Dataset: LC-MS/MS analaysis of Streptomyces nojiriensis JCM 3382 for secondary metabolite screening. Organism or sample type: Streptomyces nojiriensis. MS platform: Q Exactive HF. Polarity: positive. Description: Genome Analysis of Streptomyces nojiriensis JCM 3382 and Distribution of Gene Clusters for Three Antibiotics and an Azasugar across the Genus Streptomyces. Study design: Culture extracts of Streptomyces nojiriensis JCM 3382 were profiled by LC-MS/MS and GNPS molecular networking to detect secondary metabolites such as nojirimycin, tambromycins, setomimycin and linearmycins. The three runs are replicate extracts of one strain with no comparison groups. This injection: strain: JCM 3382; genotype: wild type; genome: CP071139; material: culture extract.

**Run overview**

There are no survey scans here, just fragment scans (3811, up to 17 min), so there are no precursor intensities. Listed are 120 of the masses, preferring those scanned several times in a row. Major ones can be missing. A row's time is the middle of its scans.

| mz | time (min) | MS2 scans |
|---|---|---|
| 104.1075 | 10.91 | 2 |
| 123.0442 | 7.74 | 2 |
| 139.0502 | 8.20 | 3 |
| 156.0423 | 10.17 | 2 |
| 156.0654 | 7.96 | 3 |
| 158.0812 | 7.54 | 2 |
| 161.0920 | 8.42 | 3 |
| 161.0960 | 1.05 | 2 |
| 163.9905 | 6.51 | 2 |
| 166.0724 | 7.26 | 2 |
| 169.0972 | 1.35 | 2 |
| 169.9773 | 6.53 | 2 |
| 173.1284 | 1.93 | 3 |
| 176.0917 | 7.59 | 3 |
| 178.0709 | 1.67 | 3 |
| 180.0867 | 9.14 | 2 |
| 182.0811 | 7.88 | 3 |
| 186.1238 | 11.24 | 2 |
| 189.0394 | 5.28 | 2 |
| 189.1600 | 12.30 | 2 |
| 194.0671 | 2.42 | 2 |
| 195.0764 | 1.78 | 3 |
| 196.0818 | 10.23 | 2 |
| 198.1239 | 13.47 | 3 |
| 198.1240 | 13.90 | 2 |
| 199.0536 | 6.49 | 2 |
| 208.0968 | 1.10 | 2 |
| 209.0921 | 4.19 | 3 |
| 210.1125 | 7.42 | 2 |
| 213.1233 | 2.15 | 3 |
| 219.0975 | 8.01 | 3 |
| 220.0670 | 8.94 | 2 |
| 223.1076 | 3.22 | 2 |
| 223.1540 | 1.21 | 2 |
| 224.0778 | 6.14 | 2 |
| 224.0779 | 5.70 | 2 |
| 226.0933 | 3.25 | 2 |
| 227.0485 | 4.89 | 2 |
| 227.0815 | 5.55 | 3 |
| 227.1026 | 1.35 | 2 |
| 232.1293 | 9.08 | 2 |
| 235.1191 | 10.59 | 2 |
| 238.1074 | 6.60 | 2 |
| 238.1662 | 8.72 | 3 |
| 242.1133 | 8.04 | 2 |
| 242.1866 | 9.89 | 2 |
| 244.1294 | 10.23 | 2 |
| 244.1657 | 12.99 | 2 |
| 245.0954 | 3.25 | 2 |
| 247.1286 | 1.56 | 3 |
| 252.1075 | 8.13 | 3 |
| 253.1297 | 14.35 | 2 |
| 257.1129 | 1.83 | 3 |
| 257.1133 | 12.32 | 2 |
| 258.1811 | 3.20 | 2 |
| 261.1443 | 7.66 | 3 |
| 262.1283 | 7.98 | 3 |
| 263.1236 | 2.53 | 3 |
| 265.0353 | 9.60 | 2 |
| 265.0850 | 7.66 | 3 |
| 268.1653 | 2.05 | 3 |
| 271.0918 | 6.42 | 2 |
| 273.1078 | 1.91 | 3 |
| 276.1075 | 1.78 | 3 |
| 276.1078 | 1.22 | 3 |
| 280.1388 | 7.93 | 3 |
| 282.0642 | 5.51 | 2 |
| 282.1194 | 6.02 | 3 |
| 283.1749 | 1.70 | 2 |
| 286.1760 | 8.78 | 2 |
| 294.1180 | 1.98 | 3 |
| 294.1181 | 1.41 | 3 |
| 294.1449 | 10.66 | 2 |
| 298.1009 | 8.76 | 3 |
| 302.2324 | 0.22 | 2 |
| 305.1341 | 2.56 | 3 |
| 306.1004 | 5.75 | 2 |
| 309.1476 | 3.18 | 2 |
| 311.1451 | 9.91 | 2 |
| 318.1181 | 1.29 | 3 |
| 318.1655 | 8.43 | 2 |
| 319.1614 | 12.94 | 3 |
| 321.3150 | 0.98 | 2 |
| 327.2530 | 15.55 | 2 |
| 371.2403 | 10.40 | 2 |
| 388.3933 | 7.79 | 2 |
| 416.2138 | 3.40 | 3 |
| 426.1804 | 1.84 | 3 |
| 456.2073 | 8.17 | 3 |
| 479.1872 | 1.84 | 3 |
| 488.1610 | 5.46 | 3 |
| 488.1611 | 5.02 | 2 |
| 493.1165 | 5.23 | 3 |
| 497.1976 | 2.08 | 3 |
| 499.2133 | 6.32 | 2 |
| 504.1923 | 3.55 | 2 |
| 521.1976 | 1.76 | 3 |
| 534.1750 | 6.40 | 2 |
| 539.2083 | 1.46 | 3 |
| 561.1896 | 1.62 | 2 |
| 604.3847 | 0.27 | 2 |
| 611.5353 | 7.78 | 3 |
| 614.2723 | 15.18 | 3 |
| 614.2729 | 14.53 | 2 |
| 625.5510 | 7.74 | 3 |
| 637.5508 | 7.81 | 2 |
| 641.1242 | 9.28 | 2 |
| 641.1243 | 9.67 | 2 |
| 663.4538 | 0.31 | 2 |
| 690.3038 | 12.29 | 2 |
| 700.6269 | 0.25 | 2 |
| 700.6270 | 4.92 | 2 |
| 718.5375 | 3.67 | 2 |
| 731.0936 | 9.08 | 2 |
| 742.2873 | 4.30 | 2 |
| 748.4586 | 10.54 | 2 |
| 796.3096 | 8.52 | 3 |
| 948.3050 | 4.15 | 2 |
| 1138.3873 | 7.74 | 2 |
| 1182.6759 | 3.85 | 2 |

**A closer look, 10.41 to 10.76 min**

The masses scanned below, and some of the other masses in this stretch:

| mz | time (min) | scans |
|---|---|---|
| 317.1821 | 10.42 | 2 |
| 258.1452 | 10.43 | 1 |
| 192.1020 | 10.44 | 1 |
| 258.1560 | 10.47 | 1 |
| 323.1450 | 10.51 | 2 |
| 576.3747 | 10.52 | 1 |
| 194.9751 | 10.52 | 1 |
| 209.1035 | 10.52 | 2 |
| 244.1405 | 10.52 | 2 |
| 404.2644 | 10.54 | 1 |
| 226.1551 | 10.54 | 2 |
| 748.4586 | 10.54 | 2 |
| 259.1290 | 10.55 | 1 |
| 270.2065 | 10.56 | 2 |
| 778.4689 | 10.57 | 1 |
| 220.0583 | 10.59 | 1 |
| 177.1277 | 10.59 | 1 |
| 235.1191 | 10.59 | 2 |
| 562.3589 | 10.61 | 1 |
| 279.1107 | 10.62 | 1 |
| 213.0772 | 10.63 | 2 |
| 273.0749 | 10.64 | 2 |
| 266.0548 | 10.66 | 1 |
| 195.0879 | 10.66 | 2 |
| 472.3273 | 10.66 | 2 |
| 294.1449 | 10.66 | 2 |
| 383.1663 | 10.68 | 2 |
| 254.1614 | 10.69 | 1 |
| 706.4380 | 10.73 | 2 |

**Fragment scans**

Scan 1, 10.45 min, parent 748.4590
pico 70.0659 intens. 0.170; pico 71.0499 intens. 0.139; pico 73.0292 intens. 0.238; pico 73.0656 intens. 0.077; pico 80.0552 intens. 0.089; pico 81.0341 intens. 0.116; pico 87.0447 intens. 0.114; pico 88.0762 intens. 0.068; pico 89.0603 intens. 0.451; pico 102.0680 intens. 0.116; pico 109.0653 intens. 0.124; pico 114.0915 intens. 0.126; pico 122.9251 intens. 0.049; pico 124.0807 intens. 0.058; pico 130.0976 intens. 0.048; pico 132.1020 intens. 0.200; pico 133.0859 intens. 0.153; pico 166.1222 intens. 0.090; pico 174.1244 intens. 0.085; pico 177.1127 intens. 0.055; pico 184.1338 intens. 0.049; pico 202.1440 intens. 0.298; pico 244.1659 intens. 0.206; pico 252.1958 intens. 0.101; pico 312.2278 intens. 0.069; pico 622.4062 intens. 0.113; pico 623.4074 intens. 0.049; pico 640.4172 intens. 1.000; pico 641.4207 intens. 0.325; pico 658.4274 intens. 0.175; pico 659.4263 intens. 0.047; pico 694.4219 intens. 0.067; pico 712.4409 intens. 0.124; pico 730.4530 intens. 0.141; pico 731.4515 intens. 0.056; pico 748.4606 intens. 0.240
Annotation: Neutral losses: 2 H2O to 712.4409. Small ions: 174.1244 C7H16N3O2+, 132.1020 C6H14NO2+, 114.0915 C6H12NO+, 109.0653 C7H9O+, 89.0603 C4H9O2+, 88.0762 C4H10NO+, 87.0447 C4H7O2+, 81.0341 C5H5O+. Possible markers: 89.0603 (polyethylene glycol unit). Formula: undetermined. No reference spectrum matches.

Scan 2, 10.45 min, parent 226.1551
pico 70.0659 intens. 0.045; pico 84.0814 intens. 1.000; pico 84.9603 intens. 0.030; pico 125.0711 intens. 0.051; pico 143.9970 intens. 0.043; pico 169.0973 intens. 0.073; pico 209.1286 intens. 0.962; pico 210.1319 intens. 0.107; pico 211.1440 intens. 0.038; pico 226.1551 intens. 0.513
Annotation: Ion formula C11H20N3O2+; adduct and structure open. Class: Carboxylic acids and derivatives.
Annotated peaks: 70.0659 C4H8N+; 84.0814 C5H10N+; 125.0711 C6H9N2O+; 169.0973 C8H13N2O2+; 209.1286 C11H17N2O2+; 226.1551 precursor

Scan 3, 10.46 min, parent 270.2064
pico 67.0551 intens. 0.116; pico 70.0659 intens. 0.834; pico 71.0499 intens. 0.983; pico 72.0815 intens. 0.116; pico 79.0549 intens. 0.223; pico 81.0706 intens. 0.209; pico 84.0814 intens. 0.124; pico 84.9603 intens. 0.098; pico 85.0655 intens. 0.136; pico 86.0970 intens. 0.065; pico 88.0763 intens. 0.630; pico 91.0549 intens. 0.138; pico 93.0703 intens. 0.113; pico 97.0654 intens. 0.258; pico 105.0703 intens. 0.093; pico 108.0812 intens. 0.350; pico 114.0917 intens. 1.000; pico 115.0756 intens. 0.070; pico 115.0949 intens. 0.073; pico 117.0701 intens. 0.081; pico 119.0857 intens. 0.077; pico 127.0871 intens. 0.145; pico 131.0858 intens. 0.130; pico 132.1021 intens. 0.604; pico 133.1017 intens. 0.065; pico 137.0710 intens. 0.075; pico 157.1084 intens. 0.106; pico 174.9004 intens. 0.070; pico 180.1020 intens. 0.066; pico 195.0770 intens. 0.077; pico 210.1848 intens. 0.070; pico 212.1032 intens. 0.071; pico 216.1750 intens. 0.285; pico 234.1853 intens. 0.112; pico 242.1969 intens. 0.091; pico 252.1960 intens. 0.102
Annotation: Ion formula C15H28NO3+; adduct and structure open.
Annotated peaks: 67.0551 C5H7+; 70.0659 C4H8N+; 71.0499 C4H7O+; 72.0815 C4H10N+; 79.0549 C6H7+; 81.0706 C6H9+; 84.0814 C5H10N+; 85.0655 C5H9O+; 86.0970 C5H12N+; 88.0763 C4H10NO+; 91.0549 C7H7+; 93.0703 C7H9+; 97.0654 C6H9O+; 105.0703 C8H9+; 108.0812 C7H10N+; 114.0917 C6H12NO+; 115.0756 C6H11O2+; 117.0701 C9H9+; 119.0857 C9H11+; 131.0858 C10H11+; 132.1021 C6H14NO2+; 133.1017 C10H13+; 216.1750 C15H22N+; 234.1853 C15H24NO+; 252.1960 C15H26NO2+

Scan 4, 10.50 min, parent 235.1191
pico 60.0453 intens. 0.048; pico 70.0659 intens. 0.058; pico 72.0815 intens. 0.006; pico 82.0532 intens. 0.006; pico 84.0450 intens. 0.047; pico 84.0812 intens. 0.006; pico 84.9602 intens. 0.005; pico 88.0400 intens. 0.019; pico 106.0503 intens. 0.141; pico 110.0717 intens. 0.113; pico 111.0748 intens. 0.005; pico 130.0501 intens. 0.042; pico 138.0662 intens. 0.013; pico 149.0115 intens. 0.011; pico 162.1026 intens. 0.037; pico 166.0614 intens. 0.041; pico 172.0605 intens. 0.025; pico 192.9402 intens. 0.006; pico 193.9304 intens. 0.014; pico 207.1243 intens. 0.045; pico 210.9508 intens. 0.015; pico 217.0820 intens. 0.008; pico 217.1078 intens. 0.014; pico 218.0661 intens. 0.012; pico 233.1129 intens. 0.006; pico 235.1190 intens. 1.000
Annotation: Ion formula C11H15N4O2+; adduct and structure open. Class: Carboxylic acids and derivatives.
Annotated peaks: 60.0453 C2H6NO+; 70.0659 C4H8N+; 72.0815 C4H10N+; 84.0450 C4H6NO+; 84.0812 C5H10N+; 88.0400 C3H6NO2+; 110.0717 C5H8N3+; 138.0662 C6H8N3O+; 162.1026 C9H12N3+; 166.0614 C7H8N3O2+; 207.1243 C10H15N4O+

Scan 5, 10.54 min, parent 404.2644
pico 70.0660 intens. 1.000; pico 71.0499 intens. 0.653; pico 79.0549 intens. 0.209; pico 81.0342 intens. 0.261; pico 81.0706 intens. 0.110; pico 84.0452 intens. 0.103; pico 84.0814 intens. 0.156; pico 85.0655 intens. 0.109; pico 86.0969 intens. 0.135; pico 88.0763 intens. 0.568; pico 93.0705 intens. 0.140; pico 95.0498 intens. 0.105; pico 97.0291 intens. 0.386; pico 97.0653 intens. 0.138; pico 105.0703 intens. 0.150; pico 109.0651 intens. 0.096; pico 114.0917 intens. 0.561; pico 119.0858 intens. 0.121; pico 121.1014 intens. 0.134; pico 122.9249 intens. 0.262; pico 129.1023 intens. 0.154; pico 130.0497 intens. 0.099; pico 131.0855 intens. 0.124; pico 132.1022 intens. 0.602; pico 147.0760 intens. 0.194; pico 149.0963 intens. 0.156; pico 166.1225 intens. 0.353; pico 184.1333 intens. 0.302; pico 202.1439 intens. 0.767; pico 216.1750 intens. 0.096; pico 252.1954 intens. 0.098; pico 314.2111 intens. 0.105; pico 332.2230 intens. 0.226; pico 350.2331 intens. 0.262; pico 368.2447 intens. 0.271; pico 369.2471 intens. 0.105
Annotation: C20H38NO7+; most likely C20H37NO7 as [M+H]+. No structure assigned.
Annotated peaks: 70.0660 C4H8N+; 71.0499 C4H7O+; 79.0549 C6H7+; 81.0342 C5H5O+; 81.0706 C6H9+; 84.0452 C4H6NO+; 84.0814 C5H10N+; 85.0655 C5H9O+; 86.0969 C5H12N+; 88.0763 C4H10NO+; 93.0705 C7H9+; 95.0498 C6H7O+; 97.0291 C5H5O2+; 97.0653 C6H9O+; 105.0703 C8H9+; 109.0651 C7H9O+; 114.0917 C6H12NO+; 119.0858 C9H11+; 121.1014 C9H13+; 130.0497 C5H8NO3+; 131.0855 C10H11+; 132.1022 C6H14NO2+; 149.0963 C10H13O+; 166.1225 C10H16NO+; 184.1333 C10H18NO2+; 202.1439 C10H20NO3+; 216.1750 C15H22N+; 332.2230 C20H30NO3+; 350.2331 C20H32NO4+; 368.2447 C20H34NO5+

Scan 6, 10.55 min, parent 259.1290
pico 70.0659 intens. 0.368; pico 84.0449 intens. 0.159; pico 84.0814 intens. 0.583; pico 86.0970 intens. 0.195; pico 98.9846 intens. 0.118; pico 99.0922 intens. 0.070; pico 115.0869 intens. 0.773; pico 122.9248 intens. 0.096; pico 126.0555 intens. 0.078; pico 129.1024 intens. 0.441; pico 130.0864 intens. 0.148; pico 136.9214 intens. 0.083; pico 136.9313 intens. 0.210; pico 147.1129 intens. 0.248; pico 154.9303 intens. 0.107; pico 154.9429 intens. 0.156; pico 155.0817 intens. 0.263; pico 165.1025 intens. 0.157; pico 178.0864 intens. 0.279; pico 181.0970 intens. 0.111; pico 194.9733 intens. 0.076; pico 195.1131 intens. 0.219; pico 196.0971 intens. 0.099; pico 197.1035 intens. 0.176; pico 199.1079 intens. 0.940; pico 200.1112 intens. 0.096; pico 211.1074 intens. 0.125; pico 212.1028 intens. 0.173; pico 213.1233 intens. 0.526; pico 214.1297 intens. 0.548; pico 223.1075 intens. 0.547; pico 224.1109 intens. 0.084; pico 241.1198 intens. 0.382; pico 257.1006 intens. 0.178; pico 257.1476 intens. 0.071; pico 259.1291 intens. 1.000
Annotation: Ion formula C11H19N2O5+; adduct and structure open. Class: Carboxylic acids and derivatives.
Structure candidates for C11H18N2O5 [M+H]+, most likely first: 0.15 NCCCC(NC(=O)CC=CCC(=O)O)C(=O)O (in silico); 0.85 not listed
Annotated peaks: 70.0659 C4H8N+; 84.0449 C4H6NO+; 84.0814 C5H10N+; 86.0970 C5H12N+; 99.0922 C5H11N2+; 115.0869 C5H11N2O+; 126.0555 C6H8NO2+; 129.1024 C6H13N2O+; 130.0864 C6H12NO2+; 147.1129 C6H15N2O2+; 155.0817 C7H11N2O2+; 165.1025 C9H13N2O+; 178.0864 C10H12NO2+; 181.0970 C9H13N2O2+; 195.1131 C10H15N2O2+; 196.0971 C10H14NO3+; 199.1079 C9H15N2O3+; 213.1233 C10H17N2O3+; 241.1198 C11H17N2O4+; 259.1291 precursor

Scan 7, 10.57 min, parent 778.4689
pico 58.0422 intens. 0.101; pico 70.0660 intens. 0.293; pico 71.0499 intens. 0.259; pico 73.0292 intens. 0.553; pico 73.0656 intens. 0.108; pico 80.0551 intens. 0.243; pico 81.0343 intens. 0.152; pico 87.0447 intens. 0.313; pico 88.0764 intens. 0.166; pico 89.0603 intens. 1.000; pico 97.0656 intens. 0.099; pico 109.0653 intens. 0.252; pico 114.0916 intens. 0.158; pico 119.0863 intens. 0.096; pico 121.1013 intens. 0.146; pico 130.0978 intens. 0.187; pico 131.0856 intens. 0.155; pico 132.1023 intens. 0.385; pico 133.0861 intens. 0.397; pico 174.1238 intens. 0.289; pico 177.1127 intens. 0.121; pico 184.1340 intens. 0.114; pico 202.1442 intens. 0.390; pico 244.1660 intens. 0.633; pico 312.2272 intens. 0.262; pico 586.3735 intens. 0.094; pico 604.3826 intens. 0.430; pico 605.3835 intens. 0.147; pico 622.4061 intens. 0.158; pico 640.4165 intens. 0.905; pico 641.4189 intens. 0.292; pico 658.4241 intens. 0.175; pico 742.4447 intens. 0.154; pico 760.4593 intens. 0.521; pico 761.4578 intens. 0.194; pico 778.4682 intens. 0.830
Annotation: Small ions: 174.1238 C7H16N3O2+, 133.0861 C6H13O3+, 132.1023 C6H14NO2+, 131.0856 C10H11+, 130.0978 C5H12N3O+, 121.1013 C9H13+, 119.0863 C9H11+, 114.0916 C6H12NO+, 109.0653 C7H9O+, 97.0656 C6H9O+, 89.0603 C4H9O2+, 88.0764 C4H10NO+, 87.0447 C4H7O2+. Possible markers: 133.0861 (polyethylene glycol unit), 89.0603 (polyethylene glycol unit). Formula: undetermined. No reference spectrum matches.

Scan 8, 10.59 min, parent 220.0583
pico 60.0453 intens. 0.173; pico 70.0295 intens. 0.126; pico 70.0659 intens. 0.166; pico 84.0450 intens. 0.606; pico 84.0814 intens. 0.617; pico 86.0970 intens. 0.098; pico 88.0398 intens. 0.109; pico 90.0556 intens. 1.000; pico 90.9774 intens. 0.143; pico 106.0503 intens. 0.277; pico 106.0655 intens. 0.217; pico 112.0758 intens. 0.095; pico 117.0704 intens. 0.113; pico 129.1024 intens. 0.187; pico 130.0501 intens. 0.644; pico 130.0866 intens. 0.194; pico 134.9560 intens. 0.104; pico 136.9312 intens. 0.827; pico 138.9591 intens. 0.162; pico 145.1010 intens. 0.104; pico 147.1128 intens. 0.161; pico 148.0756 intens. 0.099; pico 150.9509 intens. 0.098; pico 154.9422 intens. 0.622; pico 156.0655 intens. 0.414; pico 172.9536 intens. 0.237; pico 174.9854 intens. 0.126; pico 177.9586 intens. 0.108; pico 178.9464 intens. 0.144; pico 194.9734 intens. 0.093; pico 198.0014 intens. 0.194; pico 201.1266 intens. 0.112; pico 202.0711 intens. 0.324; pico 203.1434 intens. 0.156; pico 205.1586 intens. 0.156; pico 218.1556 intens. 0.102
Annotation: Ion formula C6H15KNO5+; adduct and structure open. Another ion of the same compound would help confirm this.

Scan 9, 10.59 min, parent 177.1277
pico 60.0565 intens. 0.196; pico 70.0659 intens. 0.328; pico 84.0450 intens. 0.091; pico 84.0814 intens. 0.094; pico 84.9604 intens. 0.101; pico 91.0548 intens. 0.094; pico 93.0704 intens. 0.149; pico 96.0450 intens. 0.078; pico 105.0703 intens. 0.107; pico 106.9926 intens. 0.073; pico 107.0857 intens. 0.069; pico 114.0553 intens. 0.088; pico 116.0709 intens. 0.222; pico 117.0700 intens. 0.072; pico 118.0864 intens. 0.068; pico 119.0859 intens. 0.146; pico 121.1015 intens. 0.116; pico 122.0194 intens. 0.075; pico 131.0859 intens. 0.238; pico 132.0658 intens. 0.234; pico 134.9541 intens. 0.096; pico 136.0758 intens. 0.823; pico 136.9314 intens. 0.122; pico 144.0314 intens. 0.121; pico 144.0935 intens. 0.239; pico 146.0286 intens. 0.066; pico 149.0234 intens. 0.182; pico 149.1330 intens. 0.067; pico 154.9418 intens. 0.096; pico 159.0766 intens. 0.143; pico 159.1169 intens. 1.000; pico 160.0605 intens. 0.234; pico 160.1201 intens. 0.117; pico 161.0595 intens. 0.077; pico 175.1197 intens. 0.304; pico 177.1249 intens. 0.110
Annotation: Neutral losses: H2O to 159.1169, C2H6O to 131.0859. Small ions: 159.1169 C12H15+, 149.1330 C11H17+, 131.0859 C10H11+, 121.1015 C9H13+, 119.0859 C9H11+, 117.0700 C9H9+, 107.0857 C8H11+, 105.0703 C8H9+, 93.0704 C7H9+, 91.0548 C7H7+. Formula: undetermined. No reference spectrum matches.

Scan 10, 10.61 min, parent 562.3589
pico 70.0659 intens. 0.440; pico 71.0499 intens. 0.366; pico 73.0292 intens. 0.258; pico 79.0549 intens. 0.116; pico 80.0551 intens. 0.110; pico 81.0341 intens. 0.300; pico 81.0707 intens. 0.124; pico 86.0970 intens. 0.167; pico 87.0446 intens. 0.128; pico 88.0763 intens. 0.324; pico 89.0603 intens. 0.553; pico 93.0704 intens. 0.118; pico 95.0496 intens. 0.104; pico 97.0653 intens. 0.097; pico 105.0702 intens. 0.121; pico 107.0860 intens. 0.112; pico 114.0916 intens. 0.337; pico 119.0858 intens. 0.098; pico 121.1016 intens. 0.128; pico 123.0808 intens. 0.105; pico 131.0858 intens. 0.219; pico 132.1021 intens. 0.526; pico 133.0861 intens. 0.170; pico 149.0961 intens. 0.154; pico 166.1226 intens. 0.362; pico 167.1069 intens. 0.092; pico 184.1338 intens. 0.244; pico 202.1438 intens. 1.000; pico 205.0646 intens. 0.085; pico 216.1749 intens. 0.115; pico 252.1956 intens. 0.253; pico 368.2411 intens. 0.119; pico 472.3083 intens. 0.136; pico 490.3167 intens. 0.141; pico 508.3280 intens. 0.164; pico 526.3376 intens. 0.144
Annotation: Tentative composition C28H52NO10+.
Annotated peaks: 70.0659 C4H8N+; 71.0499 C4H7O+; 73.0292 C3H5O2+; 79.0549 C6H7+; 81.0341 C5H5O+; 81.0707 C6H9+; 86.0970 C5H12N+; 87.0446 C4H7O2+; 88.0763 C4H10NO+; 89.0603 C4H9O2+; 93.0704 C7H9+; 95.0496 C6H7O+; 97.0653 C6H9O+; 105.0702 C8H9+; 107.0860 C8H11+; 114.0916 C6H12NO+; 119.0858 C9H11+; 121.1016 C9H13+; 123.0808 C8H11O+; 131.0858 C10H11+; 132.1021 C6H14NO2+; 133.0861 C6H13O3+; 149.0961 C10H13O+; 166.1226 C10H16NO+; 167.1069 C10H15O2+; 184.1338 C10H18NO2+; 202.1438 C10H20NO3+; 205.0646 C15H9O+; 216.1749 C15H22N+; 472.3083 C28H42NO5+; 490.3167 C28H44NO6+; 508.3280 C28H46NO7+

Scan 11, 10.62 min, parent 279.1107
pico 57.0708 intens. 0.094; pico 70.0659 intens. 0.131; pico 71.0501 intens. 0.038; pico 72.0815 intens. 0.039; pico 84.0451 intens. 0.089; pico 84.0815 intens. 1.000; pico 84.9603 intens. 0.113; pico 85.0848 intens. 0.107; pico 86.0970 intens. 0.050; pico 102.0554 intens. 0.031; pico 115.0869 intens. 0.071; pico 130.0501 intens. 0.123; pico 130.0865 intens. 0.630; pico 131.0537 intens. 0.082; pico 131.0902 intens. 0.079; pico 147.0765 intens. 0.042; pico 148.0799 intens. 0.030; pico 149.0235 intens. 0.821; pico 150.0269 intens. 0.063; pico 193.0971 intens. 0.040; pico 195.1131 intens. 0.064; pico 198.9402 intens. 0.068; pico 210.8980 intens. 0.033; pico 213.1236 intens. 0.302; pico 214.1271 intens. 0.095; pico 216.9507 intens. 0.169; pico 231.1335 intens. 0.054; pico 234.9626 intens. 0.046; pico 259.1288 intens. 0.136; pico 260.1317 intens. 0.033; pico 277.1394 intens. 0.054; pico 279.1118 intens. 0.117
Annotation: Small ions: 130.0865 C6H12NO2+, 130.0501 C5H8NO3+, 115.0869 C5H11N2O+, 86.0970 C5H12N+, 84.0815 C5H10N+, 84.0451 C4H6NO+. Possible markers: 84.0815 (lysine or pipecolate immonium). Formula: undetermined. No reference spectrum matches.

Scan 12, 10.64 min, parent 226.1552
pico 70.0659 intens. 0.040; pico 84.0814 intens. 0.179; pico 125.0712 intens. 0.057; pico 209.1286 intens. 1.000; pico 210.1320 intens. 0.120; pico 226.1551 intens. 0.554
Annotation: C11H20N3O2+; most likely C11H19N3O2 as [M+H]+. No structure assigned. Class: Carboxylic acids and derivatives.
Structure candidates for C11H19N3O2 [M+H]+, most likely first: 0.40 NCCCCC1NC(=O)C2CCCN2C1=O; 0.60 not listed
Annotated peaks: 84.0814 C5H10N+; 125.0712 C6H9N2O+; 209.1286 C11H17N2O2+; 226.1551 precursor

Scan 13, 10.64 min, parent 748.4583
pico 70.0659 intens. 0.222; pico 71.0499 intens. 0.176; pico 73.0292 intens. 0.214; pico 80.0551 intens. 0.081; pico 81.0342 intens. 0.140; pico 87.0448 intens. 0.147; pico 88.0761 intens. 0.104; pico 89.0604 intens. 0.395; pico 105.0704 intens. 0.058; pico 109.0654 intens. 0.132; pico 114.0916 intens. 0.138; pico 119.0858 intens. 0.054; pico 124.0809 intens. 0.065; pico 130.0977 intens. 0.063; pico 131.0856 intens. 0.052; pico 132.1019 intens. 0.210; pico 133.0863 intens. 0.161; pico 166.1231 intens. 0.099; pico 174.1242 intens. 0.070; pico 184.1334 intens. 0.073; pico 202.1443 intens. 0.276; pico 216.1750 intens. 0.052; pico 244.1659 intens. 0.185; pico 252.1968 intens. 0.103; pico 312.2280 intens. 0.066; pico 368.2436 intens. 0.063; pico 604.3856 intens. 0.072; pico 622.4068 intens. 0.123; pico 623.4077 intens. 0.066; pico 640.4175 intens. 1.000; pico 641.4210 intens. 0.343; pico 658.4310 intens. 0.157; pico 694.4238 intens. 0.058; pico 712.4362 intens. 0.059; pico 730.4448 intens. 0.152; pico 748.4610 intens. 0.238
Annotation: Small ions: 174.1242 C7H16N3O2+, 166.1231 C10H16NO+, 133.0863 C6H13O3+, 131.0856 C10H11+, 130.0977 C5H12N3O+, 119.0858 C9H11+, 114.0916 C6H12NO+, 109.0654 C7H9O+, 105.0704 C8H9+, 89.0604 C4H9O2+, 88.0761 C4H10NO+, 87.0448 C4H7O2+, 81.0342 C5H5O+. Possible markers: 133.0863 (polyethylene glycol unit), 89.0604 (polyethylene glycol unit). Formula: undetermined. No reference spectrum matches.

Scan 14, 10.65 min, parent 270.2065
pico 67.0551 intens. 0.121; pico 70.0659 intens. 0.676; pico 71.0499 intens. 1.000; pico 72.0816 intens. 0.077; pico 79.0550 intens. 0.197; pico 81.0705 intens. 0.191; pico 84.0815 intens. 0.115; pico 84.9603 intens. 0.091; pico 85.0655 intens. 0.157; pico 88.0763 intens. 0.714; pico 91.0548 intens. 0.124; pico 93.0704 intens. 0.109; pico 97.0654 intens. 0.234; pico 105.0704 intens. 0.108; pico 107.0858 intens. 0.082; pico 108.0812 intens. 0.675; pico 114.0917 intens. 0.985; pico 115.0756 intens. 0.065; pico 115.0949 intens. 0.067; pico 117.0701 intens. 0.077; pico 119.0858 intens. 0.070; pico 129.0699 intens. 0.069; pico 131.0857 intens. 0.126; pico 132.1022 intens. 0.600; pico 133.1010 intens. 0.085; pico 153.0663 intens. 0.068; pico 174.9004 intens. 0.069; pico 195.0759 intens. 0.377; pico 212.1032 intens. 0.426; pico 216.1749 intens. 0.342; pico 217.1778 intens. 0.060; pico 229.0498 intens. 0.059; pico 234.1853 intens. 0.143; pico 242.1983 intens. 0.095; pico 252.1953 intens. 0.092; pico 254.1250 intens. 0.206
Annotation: Ion formula C15H28NO3+; adduct and structure open.
Annotated peaks: 67.0551 C5H7+; 70.0659 C4H8N+; 71.0499 C4H7O+; 72.0816 C4H10N+; 79.0550 C6H7+; 81.0705 C6H9+; 84.0815 C5H10N+; 85.0655 C5H9O+; 88.0763 C4H10NO+; 91.0548 C7H7+; 93.0704 C7H9+; 97.0654 C6H9O+; 105.0704 C8H9+; 107.0858 C8H11+; 108.0812 C7H10N+; 114.0917 C6H12NO+; 115.0756 C6H11O2+; 117.0701 C9H9+; 119.0858 C9H11+; 129.0699 C10H9+; 131.0857 C10H11+; 132.1022 C6H14NO2+; 133.1010 C10H13+; 216.1749 C15H22N+; 234.1853 C15H24NO+

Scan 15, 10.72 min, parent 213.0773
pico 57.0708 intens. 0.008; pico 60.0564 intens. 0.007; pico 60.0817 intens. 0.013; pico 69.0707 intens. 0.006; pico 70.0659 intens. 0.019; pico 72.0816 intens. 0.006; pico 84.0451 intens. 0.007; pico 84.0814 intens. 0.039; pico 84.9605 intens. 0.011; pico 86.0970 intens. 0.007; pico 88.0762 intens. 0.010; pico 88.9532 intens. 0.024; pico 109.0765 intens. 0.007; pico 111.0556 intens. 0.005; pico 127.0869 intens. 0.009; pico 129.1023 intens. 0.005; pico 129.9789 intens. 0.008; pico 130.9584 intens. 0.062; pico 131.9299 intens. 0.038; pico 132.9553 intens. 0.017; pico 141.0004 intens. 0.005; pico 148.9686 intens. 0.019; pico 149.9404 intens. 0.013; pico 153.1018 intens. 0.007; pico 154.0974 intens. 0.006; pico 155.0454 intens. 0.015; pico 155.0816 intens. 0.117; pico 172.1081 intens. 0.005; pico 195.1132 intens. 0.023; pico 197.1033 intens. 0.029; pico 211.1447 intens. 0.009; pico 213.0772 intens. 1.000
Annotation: Small ions: 127.0869 C6H11N2O+, 109.0765 C6H9N2+, 86.0970 C5H12N+, 84.0451 C4H6NO+. Formula: undetermined. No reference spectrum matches.

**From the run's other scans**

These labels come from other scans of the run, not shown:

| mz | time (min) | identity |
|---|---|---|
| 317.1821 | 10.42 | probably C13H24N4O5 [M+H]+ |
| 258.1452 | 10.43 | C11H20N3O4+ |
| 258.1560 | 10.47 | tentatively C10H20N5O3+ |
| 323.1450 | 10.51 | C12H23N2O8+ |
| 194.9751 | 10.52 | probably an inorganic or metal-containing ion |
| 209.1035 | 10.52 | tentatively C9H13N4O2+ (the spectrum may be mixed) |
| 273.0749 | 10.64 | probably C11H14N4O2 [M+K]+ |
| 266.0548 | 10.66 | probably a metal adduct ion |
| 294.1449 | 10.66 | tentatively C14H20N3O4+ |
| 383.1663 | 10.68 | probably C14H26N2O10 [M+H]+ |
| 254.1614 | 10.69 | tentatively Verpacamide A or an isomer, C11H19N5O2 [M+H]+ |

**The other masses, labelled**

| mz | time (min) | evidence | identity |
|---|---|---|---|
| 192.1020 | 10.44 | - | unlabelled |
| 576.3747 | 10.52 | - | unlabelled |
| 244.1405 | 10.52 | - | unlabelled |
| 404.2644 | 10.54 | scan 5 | probably C20H37NO7 [M+H]+ |
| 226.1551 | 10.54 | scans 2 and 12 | probably C11H19N3O2 [M+H]+ |
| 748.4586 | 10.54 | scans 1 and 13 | unlabelled |
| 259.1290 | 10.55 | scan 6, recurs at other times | C11H19N2O5+ (perhaps background, or a peak's tail) |
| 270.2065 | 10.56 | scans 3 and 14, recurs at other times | C15H28NO3+ (perhaps background, or a peak's tail) |
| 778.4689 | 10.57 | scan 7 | unlabelled |
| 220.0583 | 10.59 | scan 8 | probably C6H15KNO5+ |
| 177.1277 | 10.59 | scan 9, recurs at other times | unlabelled (perhaps background, or a peak's tail) |
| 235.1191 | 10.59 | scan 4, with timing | probably [M+H]+ of the molecule that gives 273.0749 (C11H14N4O2) |
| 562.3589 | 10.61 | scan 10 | tentatively C28H52NO10+ |
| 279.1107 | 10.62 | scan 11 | unlabelled |
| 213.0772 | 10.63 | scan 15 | unlabelled |
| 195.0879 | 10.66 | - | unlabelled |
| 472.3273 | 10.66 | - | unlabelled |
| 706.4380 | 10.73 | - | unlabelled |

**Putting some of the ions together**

- At 10.64 min, 2 masses probably come from one molecule, C11H14N4O2: 273.0749 [M+K]+ and 235.1191 [M+H]+.